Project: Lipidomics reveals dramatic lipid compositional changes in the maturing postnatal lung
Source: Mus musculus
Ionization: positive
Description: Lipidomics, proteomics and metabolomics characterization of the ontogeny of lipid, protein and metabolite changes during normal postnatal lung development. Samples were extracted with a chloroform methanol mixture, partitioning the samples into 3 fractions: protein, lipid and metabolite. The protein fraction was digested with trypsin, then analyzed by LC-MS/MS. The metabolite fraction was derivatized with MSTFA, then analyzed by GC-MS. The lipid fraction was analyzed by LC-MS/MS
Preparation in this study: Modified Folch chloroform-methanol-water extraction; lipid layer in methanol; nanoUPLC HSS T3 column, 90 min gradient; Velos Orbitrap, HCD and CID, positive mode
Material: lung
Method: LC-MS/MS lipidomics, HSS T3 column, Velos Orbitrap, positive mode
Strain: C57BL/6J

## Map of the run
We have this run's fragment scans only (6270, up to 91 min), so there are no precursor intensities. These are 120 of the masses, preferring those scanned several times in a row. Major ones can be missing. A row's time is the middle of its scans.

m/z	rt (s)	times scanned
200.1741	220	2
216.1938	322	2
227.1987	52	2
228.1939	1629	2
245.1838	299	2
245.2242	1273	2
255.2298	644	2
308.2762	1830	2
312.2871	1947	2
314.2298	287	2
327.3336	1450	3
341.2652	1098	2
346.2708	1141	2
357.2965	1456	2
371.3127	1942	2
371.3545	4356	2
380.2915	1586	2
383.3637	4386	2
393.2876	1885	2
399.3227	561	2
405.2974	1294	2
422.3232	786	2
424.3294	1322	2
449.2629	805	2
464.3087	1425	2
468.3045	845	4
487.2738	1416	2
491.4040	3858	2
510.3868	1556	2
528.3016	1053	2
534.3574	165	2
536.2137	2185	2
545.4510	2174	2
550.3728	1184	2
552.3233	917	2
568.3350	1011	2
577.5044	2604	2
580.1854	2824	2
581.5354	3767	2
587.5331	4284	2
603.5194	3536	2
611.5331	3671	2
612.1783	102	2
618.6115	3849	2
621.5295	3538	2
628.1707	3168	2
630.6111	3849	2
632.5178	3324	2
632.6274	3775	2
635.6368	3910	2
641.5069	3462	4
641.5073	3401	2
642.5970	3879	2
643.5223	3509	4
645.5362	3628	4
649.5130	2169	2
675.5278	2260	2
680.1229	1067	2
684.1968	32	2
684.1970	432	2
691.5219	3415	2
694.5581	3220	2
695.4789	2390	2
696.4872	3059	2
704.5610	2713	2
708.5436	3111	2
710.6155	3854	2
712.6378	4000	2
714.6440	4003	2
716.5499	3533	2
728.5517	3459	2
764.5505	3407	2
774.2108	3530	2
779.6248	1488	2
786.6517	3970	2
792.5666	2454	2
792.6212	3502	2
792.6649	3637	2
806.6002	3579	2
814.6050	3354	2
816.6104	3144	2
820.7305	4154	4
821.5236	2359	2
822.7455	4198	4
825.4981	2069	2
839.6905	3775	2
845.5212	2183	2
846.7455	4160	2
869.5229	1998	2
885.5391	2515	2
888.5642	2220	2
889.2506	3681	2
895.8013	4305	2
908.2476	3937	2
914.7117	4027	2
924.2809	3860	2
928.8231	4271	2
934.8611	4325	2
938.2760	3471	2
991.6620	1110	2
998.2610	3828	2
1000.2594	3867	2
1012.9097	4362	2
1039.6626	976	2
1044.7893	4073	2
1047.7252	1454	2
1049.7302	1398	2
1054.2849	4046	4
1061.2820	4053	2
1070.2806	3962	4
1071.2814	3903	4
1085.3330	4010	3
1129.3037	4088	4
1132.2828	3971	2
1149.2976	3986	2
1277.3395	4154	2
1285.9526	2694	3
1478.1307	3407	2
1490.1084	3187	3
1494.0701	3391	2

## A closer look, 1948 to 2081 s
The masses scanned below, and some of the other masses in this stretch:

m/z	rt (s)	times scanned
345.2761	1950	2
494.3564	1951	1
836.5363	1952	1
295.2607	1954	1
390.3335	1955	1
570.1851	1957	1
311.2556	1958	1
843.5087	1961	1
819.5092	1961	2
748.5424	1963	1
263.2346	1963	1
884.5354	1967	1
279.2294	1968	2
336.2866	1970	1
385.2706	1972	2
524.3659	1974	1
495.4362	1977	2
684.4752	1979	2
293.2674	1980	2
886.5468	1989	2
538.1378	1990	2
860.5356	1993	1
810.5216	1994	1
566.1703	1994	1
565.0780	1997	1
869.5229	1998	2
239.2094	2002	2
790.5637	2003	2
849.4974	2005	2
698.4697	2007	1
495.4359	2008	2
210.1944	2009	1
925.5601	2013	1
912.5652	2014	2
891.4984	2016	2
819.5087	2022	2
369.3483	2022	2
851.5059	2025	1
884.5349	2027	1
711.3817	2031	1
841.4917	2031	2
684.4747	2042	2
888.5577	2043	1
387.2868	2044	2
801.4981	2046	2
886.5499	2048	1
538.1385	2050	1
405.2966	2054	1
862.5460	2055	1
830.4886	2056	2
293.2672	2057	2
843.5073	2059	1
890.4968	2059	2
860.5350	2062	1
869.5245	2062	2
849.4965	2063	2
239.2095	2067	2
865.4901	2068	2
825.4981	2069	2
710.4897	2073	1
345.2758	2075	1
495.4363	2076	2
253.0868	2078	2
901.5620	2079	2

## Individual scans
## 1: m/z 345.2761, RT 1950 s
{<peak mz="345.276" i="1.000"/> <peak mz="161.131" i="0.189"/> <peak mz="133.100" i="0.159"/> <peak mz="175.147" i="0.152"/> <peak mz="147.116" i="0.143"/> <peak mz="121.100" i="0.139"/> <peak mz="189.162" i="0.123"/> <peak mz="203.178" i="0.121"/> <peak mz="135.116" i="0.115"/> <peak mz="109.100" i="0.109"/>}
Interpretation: Likely the lipid FA 22:5 methyl ester (C23H36O2, [M+H]+).
Peak assignments:
- 345.276 = C23H37O2+ precursor
- 203.178 = C15H23+
- 189.162 = C14H21+
- 175.147 = C13H19+
- 161.131 = C12H17+
- 147.116 = C11H15+
- 135.116 = C10H15+
- 133.100 = C10H13+
- 121.100 = C9H13+
- 109.100 = C8H13+

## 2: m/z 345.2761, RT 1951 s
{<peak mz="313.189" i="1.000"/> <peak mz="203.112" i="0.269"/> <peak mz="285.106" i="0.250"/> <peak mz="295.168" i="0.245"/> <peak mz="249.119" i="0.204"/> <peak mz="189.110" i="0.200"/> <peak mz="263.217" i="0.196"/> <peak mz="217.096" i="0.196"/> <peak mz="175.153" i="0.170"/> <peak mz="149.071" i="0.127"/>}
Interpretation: Ion formula C23H37O2+; adduct and structure open. A better scan would help confirm this. Some main peaks are unassigned, so the spectrum may be mixed.

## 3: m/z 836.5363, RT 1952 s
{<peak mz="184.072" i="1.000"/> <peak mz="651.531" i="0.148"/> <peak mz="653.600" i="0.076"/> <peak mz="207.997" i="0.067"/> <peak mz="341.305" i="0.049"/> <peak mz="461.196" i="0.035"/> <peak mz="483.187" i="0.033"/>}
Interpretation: Ion C46H79NO10P+, likely [M+H]+ of C46H78NO10P; structure open. Class: Glycerophospholipids.
Peak assignments:
- 651.531 = C43H71O4+
- 184.072 = C5H15NO4P+

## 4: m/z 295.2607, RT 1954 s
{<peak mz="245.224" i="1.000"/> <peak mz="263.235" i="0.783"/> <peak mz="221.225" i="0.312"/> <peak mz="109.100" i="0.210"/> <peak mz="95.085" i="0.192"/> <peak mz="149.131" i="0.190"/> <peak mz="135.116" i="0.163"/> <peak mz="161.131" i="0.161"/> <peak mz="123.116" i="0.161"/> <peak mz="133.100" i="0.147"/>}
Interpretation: Ion formula C19H35O2+; adduct and structure open. Class: Fatty Acyls.
Peak assignments:
- 263.235 = C18H31O+
- 245.224 = C18H29+
- 221.225 = C16H29+
- 161.131 = C12H17+
- 149.131 = C11H17+
- 135.116 = C10H15+
- 133.100 = C10H13+
- 123.116 = C9H15+
- 109.100 = C8H13+
- 95.085 = C7H11+

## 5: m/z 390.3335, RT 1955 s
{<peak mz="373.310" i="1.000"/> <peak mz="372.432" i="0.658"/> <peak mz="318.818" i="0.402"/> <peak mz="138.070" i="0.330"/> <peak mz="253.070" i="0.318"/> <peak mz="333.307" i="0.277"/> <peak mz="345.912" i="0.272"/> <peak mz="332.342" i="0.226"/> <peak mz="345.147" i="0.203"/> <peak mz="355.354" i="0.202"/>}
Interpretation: Tentative composition C25H44NO2+. A better scan would help confirm this. Some main peaks are unassigned, so the spectrum may be mixed.

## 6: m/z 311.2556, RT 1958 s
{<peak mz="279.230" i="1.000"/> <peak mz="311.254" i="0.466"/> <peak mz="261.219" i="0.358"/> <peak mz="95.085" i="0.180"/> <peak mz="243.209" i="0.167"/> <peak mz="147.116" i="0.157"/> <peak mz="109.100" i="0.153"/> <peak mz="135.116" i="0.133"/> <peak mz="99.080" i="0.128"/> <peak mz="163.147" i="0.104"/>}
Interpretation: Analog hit: FA 18:2;O | [M+H]+ | delta +14.0157 | +CH2. That gives C19H34O3 ([M+H]+). Most simply one more CH2 (methylated form or homolog), position undetermined. The link is tentative.
Peak assignments:
- 311.254 = C19H35O3+ precursor
- 279.230 = C18H31O2+
- 261.219 = C18H29O+
- 243.209 = C18H27+
- 163.147 = C12H19+
- 147.116 = C11H15+
- 135.116 = C10H15+
- 109.100 = C8H13+
- 99.080 = C6H11O+
- 95.085 = C7H11+

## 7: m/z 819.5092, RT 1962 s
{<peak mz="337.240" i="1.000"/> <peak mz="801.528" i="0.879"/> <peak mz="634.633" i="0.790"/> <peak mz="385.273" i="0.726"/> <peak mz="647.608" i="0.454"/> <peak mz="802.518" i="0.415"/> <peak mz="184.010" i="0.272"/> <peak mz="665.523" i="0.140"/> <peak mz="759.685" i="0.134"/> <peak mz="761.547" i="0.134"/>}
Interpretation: Tentative composition C46H76O10P+. Some main peaks are unassigned, so the spectrum may be mixed.

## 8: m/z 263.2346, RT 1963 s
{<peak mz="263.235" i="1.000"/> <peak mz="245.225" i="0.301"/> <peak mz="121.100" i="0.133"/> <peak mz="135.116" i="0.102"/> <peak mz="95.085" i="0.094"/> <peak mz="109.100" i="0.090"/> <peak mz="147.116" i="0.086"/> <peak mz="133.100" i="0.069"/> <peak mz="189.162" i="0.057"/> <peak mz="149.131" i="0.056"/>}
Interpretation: Likely the lipid FA 18:2 (C18H32O2, [M+H-H2O]+).
Peak assignments:
- 263.235 = C18H31O+ precursor
- 245.225 = C18H29+
- 189.162 = C14H21+
- 149.131 = C11H17+
- 147.116 = C11H15+
- 135.116 = C10H15+
- 133.100 = C10H13+
- 121.100 = C9H13+
- 109.100 = C8H13+
- 95.085 = C7H11+

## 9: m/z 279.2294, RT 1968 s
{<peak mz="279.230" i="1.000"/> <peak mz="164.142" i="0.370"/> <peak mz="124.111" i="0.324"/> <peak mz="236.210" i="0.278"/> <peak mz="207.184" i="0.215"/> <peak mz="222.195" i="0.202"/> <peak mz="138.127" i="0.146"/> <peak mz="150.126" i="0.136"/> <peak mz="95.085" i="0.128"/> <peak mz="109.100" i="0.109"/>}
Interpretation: Tentative composition C18H31O2+. Some main peaks are unassigned, so the spectrum may be mixed.

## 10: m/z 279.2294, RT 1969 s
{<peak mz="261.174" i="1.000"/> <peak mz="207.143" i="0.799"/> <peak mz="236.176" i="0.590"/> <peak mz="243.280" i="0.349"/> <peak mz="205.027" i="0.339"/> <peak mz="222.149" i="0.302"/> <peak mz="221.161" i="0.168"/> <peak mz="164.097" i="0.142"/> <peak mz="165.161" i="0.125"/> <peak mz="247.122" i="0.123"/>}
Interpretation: Tentative composition C18H31O2+. A better scan would help confirm this. Some main peaks are unassigned, so the spectrum may be mixed.

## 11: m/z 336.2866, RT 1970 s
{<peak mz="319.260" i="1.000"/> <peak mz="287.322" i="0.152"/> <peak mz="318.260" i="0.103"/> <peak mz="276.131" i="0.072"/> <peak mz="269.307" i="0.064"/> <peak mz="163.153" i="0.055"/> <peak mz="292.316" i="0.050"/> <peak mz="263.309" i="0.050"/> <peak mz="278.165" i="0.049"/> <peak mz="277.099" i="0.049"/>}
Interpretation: Ion formula C21H38NO2+; adduct and structure open.
Peak assignments:
- 319.260 = C21H35O2+

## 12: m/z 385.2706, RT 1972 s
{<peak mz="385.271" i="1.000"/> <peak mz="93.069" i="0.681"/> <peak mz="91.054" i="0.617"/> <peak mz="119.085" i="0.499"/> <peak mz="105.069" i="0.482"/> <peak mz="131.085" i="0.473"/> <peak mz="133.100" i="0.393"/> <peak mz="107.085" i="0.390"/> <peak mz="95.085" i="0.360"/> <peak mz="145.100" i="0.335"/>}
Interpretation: Ion formula C25H37O3+; adduct and structure open.
Peak assignments:
- 385.271 = C25H37O3+ precursor
- 145.100 = C11H13+
- 133.100 = C10H13+
- 131.085 = C10H11+
- 119.085 = C9H11+
- 107.085 = C8H11+
- 105.069 = C8H9+
- 95.085 = C7H11+
- 93.069 = C7H9+
- 91.054 = C7H7+

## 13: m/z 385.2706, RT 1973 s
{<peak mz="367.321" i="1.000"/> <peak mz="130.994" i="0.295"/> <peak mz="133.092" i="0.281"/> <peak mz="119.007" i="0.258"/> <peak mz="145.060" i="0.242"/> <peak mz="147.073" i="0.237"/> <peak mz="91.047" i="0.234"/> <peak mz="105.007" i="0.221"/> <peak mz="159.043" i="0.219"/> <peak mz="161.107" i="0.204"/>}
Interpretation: Ion formula C25H37O3+; adduct and structure open. A better scan would help confirm this. Some main peaks are unassigned, so the spectrum may be mixed.

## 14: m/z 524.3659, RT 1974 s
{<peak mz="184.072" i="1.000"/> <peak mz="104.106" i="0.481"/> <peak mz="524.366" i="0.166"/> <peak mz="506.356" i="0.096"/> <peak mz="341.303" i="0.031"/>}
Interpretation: lysophosphatidylcholine; LPC 18:0; C26H54NO7P; [M+H]+.
Peak assignments:
- 524.366 = C26H55NO7P+ precursor
- 506.356 = C26H53NO6P+
- 184.072 = C5H15NO4P+
- 104.106 = C5H14NO+

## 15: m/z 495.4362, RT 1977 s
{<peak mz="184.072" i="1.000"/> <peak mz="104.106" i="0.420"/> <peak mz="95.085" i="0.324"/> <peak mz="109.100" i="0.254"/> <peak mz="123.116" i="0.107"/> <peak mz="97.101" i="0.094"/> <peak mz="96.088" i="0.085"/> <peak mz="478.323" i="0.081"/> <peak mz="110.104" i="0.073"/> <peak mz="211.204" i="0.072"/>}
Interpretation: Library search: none. No confident formula. Small ions: 123.116 C9H15+, 109.100 C8H13+, 104.106 C5H14NO+, 97.101 C7H13+, 95.085 C7H11+. Often a marker: 104.106 (choline); isomers are possible.

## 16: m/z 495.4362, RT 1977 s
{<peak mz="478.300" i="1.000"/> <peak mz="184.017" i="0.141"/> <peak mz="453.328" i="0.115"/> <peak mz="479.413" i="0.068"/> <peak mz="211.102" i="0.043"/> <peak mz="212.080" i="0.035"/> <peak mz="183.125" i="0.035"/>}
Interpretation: Tentative composition C31H59O4+. A better scan would help confirm this. Some main peaks are unassigned, so the spectrum may be mixed.

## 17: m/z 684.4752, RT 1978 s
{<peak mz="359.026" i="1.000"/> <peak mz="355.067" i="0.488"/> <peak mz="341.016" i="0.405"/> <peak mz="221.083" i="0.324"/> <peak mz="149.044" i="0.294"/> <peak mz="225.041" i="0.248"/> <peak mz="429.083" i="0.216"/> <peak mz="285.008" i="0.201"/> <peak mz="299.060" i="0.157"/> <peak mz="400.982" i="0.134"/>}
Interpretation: Reads as siloxane background ion.

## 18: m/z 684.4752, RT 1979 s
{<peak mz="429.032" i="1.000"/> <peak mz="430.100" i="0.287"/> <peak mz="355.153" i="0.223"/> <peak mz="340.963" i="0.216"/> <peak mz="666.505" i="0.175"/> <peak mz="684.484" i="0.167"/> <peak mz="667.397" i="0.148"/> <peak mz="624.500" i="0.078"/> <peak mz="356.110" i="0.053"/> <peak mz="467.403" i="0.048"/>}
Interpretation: Reads as siloxane background ion. A better scan would help confirm this.

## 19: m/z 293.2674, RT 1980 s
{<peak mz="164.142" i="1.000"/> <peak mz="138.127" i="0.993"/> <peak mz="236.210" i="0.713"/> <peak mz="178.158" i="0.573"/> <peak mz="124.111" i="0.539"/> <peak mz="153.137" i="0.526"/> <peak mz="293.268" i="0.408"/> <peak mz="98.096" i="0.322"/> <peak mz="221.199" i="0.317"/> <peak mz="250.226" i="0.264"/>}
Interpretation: Ion C17H33N4+, likely [M+H]+ of C17H32N4; structure open.
Peak assignments:
- 293.268 = C17H33N4+ precursor
- 250.226 = C15H28N3+
- 236.210 = C14H26N3+
- 221.199 = C14H25N2+
- 178.158 = C12H20N+
- 164.142 = C11H18N+
- 153.137 = C9H17N2+
- 138.127 = C9H16N+
- 124.111 = C8H14N+
- 98.096 = C6H12N+

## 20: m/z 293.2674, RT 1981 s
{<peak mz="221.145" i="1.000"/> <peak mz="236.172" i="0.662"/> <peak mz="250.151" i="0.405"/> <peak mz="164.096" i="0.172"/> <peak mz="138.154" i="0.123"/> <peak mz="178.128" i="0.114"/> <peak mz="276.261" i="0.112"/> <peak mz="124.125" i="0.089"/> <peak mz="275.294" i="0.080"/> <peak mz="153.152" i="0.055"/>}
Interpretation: Ion formula C17H33N4+; adduct and structure open. A better scan would help confirm this. Some main peaks are unassigned, so the spectrum may be mixed.

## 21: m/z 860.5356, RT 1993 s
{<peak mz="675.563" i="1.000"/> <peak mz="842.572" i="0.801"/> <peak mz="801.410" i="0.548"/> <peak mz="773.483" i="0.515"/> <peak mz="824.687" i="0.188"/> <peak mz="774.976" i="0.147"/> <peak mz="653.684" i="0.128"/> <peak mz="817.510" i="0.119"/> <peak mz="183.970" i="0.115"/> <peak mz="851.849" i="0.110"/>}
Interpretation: Tentative composition C48H79NO10P+. This ion alone may not settle the call. Some main peaks are unassigned, so the spectrum may be mixed.

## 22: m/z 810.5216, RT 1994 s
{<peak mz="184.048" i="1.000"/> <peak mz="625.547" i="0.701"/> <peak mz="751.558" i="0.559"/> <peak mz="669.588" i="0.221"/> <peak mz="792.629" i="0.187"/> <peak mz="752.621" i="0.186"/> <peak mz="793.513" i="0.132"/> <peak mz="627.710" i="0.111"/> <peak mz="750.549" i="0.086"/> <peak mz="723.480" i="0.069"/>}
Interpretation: Ion formula C44H77NO10P+; adduct and structure open. A better scan would help confirm this.

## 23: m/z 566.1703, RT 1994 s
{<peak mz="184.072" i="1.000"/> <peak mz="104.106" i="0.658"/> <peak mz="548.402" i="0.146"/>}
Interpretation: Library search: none. No confident formula. Small ions: 104.106 C5H14NO+. Often a marker: 104.106 (choline); isomers are possible.

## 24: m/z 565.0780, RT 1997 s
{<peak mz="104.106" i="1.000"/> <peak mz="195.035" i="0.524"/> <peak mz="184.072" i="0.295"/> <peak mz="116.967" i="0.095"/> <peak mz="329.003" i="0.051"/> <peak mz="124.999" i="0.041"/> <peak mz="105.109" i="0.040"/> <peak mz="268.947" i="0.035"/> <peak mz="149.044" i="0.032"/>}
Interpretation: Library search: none. Ranked ion formulas (unconfirmed): C16H27N2O16P2+ 0.23. Small ions: 104.106 C5H14NO+. Often a marker: 104.106 (choline); isomers are possible.

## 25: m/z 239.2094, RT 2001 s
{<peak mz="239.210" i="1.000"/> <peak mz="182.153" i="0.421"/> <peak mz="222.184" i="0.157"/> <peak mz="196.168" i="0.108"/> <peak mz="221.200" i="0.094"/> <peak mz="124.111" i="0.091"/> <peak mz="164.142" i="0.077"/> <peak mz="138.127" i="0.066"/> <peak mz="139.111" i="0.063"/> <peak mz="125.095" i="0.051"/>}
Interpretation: Ion C14H27N2O+, likely [M+H]+ of C14H26N2O; structure open.
Peak assignments:
- 239.210 = C14H27N2O+ precursor
- 222.184 = C14H24NO+
- 221.200 = C14H25N2+
- 196.168 = C12H22NO+
- 182.153 = C11H20NO+
- 164.142 = C11H18N+
- 139.111 = C9H15O+
- 138.127 = C9H16N+
- 125.095 = C8H13O+
- 124.111 = C8H14N+

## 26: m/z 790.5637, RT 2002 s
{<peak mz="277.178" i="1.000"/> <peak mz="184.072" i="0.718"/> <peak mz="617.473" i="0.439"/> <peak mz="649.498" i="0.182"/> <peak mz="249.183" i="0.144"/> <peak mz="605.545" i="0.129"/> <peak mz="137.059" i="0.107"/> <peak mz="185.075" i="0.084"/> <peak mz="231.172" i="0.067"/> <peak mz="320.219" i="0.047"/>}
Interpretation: ether phosphatidylcholine; PC O-38:7; C46H80NO7P; [M+H]+. Sum composition; the individual chains are not resolved.
Peak assignments:
- 605.545 = C39H73O4+
- 320.219 = C19H30NO3+
- 277.178 = C17H25O3+
- 249.183 = C16H25O2+
- 231.172 = C16H23O+
- 184.072 = C5H15NO4P+
- 137.059 = C8H9O2+

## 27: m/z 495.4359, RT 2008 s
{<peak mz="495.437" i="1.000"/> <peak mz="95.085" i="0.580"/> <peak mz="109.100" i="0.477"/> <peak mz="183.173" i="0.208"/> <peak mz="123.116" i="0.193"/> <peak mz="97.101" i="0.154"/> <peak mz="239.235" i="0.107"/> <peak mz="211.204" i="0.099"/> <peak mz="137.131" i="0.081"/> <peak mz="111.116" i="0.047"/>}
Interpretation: Ion formula C31H59O4+; adduct and structure open. Class: Glycerolipids.
Peak assignments:
- 495.437 = C31H59O4+ precursor
- 239.235 = C16H31O+
- 211.204 = C14H27O+
- 183.173 = C12H23O+
- 137.131 = C10H17+
- 123.116 = C9H15+
- 111.116 = C8H15+
- 109.100 = C8H13+
- 97.101 = C7H13+
- 95.085 = C7H11+

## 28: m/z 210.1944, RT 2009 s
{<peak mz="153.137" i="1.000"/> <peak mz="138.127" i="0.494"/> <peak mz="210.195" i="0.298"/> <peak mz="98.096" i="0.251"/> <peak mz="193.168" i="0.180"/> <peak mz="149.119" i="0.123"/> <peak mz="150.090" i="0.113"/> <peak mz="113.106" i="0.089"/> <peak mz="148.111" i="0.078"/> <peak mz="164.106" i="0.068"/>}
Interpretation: Ion C12H24N3+, likely [M+H]+ of C12H23N3; structure open.
Peak assignments:
- 210.195 = C12H24N3+ precursor
- 193.168 = C12H21N2+
- 153.137 = C9H17N2+
- 149.119 = C10H15N+•
- 138.127 = C9H16N+
- 113.106 = C6H13N2+
- 98.096 = C6H12N+

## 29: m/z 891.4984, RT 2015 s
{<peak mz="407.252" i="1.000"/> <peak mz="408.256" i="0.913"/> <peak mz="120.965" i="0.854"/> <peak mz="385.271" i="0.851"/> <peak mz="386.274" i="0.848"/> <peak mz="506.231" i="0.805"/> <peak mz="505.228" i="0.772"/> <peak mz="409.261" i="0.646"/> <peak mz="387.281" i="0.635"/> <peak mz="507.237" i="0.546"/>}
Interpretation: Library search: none. No confident formula.

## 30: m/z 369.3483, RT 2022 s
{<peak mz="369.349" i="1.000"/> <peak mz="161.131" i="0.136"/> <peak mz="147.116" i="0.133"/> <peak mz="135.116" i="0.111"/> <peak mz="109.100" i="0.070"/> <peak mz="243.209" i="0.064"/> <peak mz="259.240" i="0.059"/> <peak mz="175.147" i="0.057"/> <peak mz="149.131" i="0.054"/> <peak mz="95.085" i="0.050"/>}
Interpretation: Ion formula C27H45+; adduct and structure open. Class: Steroids and steroid derivatives.
Peak assignments:
- 369.349 = C27H45+ precursor
- 259.240 = C19H31+
- 243.209 = C18H27+
- 175.147 = C13H19+
- 161.131 = C12H17+
- 149.131 = C11H17+
- 147.116 = C11H15+
- 135.116 = C10H15+
- 109.100 = C8H13+
- 95.085 = C7H11+

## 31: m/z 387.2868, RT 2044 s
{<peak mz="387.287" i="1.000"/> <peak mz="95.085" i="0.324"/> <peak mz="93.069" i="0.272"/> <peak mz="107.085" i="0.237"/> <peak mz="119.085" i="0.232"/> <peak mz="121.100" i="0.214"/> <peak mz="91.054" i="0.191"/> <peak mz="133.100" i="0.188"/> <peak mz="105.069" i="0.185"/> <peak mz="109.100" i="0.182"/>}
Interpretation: Ion formula C25H39O3+; adduct and structure open.
Peak assignments:
- 387.287 = C25H39O3+ precursor
- 133.100 = C10H13+
- 121.100 = C9H13+
- 119.085 = C9H11+
- 109.100 = C8H13+
- 107.085 = C8H11+
- 105.069 = C8H9+
- 95.085 = C7H11+
- 93.069 = C7H9+
- 91.054 = C7H7+

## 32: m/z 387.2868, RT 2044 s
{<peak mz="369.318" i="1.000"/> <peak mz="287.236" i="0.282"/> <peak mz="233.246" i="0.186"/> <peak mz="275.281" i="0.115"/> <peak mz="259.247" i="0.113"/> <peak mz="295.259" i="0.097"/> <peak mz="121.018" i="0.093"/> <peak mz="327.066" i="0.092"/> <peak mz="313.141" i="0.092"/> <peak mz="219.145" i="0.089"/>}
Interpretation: Ion formula C25H39O3+; adduct and structure open. A better scan would help confirm this. Some main peaks are unassigned, so the spectrum may be mixed.

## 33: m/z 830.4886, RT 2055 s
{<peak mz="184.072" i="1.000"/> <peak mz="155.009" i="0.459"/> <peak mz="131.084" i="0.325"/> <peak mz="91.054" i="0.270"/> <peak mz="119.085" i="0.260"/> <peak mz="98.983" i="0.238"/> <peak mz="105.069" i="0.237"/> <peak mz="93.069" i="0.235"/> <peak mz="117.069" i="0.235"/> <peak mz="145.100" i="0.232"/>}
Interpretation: Likely the lipid PS 40:9 (C46H72NO10P, [M+H]+).
Peak assignments:
- 184.072 = C5H15NO4P+
- 155.009 = C3H8O5P+
- 145.100 = C11H13+
- 131.084 = C10H11+
- 119.085 = C9H11+
- 117.069 = C9H9+
- 105.069 = C8H9+
- 98.983 = H4O4P+
- 93.069 = C7H9+
- 91.054 = C7H7+

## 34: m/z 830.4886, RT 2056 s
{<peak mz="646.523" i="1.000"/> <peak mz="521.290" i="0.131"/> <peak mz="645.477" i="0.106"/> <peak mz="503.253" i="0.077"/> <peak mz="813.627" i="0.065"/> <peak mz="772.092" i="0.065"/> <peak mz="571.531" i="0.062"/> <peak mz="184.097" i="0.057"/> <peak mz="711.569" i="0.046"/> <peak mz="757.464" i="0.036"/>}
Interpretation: Tentative composition C46H73NO10P+. A better scan would help confirm this.

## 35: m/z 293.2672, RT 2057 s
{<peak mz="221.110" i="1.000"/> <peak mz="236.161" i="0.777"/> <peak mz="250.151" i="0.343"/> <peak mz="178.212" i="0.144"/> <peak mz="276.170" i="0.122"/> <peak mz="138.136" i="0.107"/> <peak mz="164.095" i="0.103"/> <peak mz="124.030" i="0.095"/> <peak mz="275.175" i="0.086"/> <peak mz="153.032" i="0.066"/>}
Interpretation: Ion formula C17H33N4+; adduct and structure open. A better scan would help confirm this. Some main peaks are unassigned, so the spectrum may be mixed.

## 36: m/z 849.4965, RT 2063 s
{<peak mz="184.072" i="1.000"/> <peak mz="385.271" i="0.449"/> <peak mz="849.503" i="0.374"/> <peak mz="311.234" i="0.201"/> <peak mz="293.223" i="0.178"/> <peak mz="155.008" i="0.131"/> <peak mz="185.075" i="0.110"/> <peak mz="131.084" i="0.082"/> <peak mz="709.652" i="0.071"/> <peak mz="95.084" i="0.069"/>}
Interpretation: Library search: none. No confident formula. Small ions: 131.084 C10H11+, 95.084 C7H11+.

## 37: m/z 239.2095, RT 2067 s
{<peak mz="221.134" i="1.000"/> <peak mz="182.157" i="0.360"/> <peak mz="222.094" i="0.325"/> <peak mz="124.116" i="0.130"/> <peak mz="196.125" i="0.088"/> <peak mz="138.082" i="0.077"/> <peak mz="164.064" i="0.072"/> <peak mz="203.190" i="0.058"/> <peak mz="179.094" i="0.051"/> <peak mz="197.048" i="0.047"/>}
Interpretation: Ion formula C14H27N2O+; adduct and structure open. A better scan would help confirm this. Some main peaks are unassigned, so the spectrum may be mixed.

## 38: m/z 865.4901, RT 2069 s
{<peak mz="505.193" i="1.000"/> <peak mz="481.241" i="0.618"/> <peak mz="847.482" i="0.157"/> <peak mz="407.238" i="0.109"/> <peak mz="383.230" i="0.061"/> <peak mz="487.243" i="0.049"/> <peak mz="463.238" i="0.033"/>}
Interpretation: Tentative composition C48H75NaO10P+.
Peak assignments:
- 847.482 = C48H73NaO9P+
- 505.193 = C24H35NaO8P+
- 407.238 = C21H36NaO6+
- 383.230 = C19H37NaO4P+

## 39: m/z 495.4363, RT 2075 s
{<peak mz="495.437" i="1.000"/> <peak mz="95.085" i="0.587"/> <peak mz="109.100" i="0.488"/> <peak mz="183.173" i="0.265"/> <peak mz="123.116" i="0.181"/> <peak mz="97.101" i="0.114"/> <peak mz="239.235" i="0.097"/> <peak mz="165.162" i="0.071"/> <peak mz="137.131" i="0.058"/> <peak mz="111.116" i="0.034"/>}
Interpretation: Tentative composition C31H59O4+.
Peak assignments:
- 495.437 = C31H59O4+ precursor
- 239.235 = C16H31O+
- 183.173 = C12H23O+
- 165.162 = C12H21+
- 137.131 = C10H17+
- 123.116 = C9H15+
- 111.116 = C8H15+
- 109.100 = C8H13+
- 97.101 = C7H13+
- 95.085 = C7H11+

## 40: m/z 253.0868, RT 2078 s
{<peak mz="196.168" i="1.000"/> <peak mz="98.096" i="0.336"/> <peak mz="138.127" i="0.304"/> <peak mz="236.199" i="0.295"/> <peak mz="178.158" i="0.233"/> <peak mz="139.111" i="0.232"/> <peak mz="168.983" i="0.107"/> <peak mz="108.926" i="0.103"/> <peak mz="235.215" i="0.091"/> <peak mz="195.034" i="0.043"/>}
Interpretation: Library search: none. No confident formula. Small ions: 139.111 C9H15O+.

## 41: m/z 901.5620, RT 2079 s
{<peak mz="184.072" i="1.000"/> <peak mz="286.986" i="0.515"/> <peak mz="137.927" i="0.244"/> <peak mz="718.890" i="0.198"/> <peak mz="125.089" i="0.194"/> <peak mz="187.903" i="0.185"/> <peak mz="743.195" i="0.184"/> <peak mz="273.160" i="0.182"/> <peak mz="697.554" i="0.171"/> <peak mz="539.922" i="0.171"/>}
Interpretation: Likely the lipid PC 42:11;O2 (C50H78NO10P, [M+NH4]+).

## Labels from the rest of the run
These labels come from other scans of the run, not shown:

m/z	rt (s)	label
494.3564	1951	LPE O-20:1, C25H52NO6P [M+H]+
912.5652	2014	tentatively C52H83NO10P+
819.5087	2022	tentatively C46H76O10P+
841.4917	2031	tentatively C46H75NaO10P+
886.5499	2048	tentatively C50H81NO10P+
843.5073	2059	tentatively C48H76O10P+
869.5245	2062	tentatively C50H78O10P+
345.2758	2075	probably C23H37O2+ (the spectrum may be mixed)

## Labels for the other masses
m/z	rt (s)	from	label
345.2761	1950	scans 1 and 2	likely FA 22:5 methyl ester, C23H36O2 [M+H]+
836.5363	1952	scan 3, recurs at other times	probably C46H78NO10P [M+H]+ (perhaps background, or a peak's tail)
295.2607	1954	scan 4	C19H35O2+
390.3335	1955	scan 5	tentatively C25H44NO2+ (the spectrum may be mixed)
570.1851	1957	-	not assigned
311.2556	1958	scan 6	probably C19H34O3 [M+H]+
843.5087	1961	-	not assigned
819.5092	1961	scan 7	tentatively C46H76O10P+ (the spectrum may be mixed)
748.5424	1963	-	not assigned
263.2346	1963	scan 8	likely FA 18:2, C18H32O2 [M+H-H2O]+
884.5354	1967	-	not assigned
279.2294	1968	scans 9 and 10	tentatively C18H31O2+ (the spectrum may be mixed)
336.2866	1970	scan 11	C21H38NO2+
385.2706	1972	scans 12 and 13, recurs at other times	C25H37O3+ (perhaps background, or a peak's tail)
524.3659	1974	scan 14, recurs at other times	LPC 18:0, C26H54NO7P [M+H]+ (perhaps background, or a peak's tail)
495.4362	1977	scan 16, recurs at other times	tentatively C31H59O4+ (the spectrum may be mixed) (perhaps background, or a peak's tail)
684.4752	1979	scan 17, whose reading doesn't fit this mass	not assigned
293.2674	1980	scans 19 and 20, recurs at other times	probably C17H32N4 [M+H]+ (perhaps background, or a peak's tail)
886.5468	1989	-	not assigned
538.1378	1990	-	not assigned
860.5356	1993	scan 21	tentatively C48H79NO10P+ (the spectrum may be mixed)
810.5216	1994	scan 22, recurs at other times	probably C44H77NO10P+ (perhaps background, or a peak's tail)
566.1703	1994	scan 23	not assigned
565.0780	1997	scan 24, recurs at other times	not assigned (perhaps background, or a peak's tail)
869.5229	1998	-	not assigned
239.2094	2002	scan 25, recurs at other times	probably C14H26N2O [M+H]+ (perhaps background, or a peak's tail)
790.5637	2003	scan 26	PC O-38:7, C46H80NO7P [M+H]+
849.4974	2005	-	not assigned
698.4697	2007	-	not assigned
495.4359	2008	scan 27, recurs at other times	C31H59O4+ (perhaps background, or a peak's tail)
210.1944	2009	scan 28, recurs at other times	probably C12H23N3 [M+H]+ (perhaps background, or a peak's tail)
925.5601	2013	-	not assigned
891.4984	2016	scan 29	not assigned
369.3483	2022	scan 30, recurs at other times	C27H45+ (perhaps background, or a peak's tail)
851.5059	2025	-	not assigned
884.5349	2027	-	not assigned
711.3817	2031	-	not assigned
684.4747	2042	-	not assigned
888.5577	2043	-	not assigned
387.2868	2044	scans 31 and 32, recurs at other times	C25H39O3+ (perhaps background, or a peak's tail)
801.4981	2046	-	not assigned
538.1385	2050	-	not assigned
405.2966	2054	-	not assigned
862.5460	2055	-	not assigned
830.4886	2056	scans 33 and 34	likely PS 40:9, C46H72NO10P [M+H]+
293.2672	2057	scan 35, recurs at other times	probably C17H33N4+ (the spectrum may be mixed) (perhaps background, or a peak's tail)
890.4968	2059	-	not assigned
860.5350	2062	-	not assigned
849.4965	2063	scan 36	not assigned
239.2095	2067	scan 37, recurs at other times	probably C14H27N2O+ (the spectrum may be mixed) (perhaps background, or a peak's tail)
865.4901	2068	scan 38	tentatively C48H75NaO10P+
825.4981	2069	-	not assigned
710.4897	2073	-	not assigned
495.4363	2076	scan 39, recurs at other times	tentatively C31H59O4+ (perhaps background, or a peak's tail)
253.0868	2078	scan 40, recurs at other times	not assigned (perhaps background, or a peak's tail)
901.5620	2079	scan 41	likely PC 42:11;O2, C50H78NO10P [M+NH4]+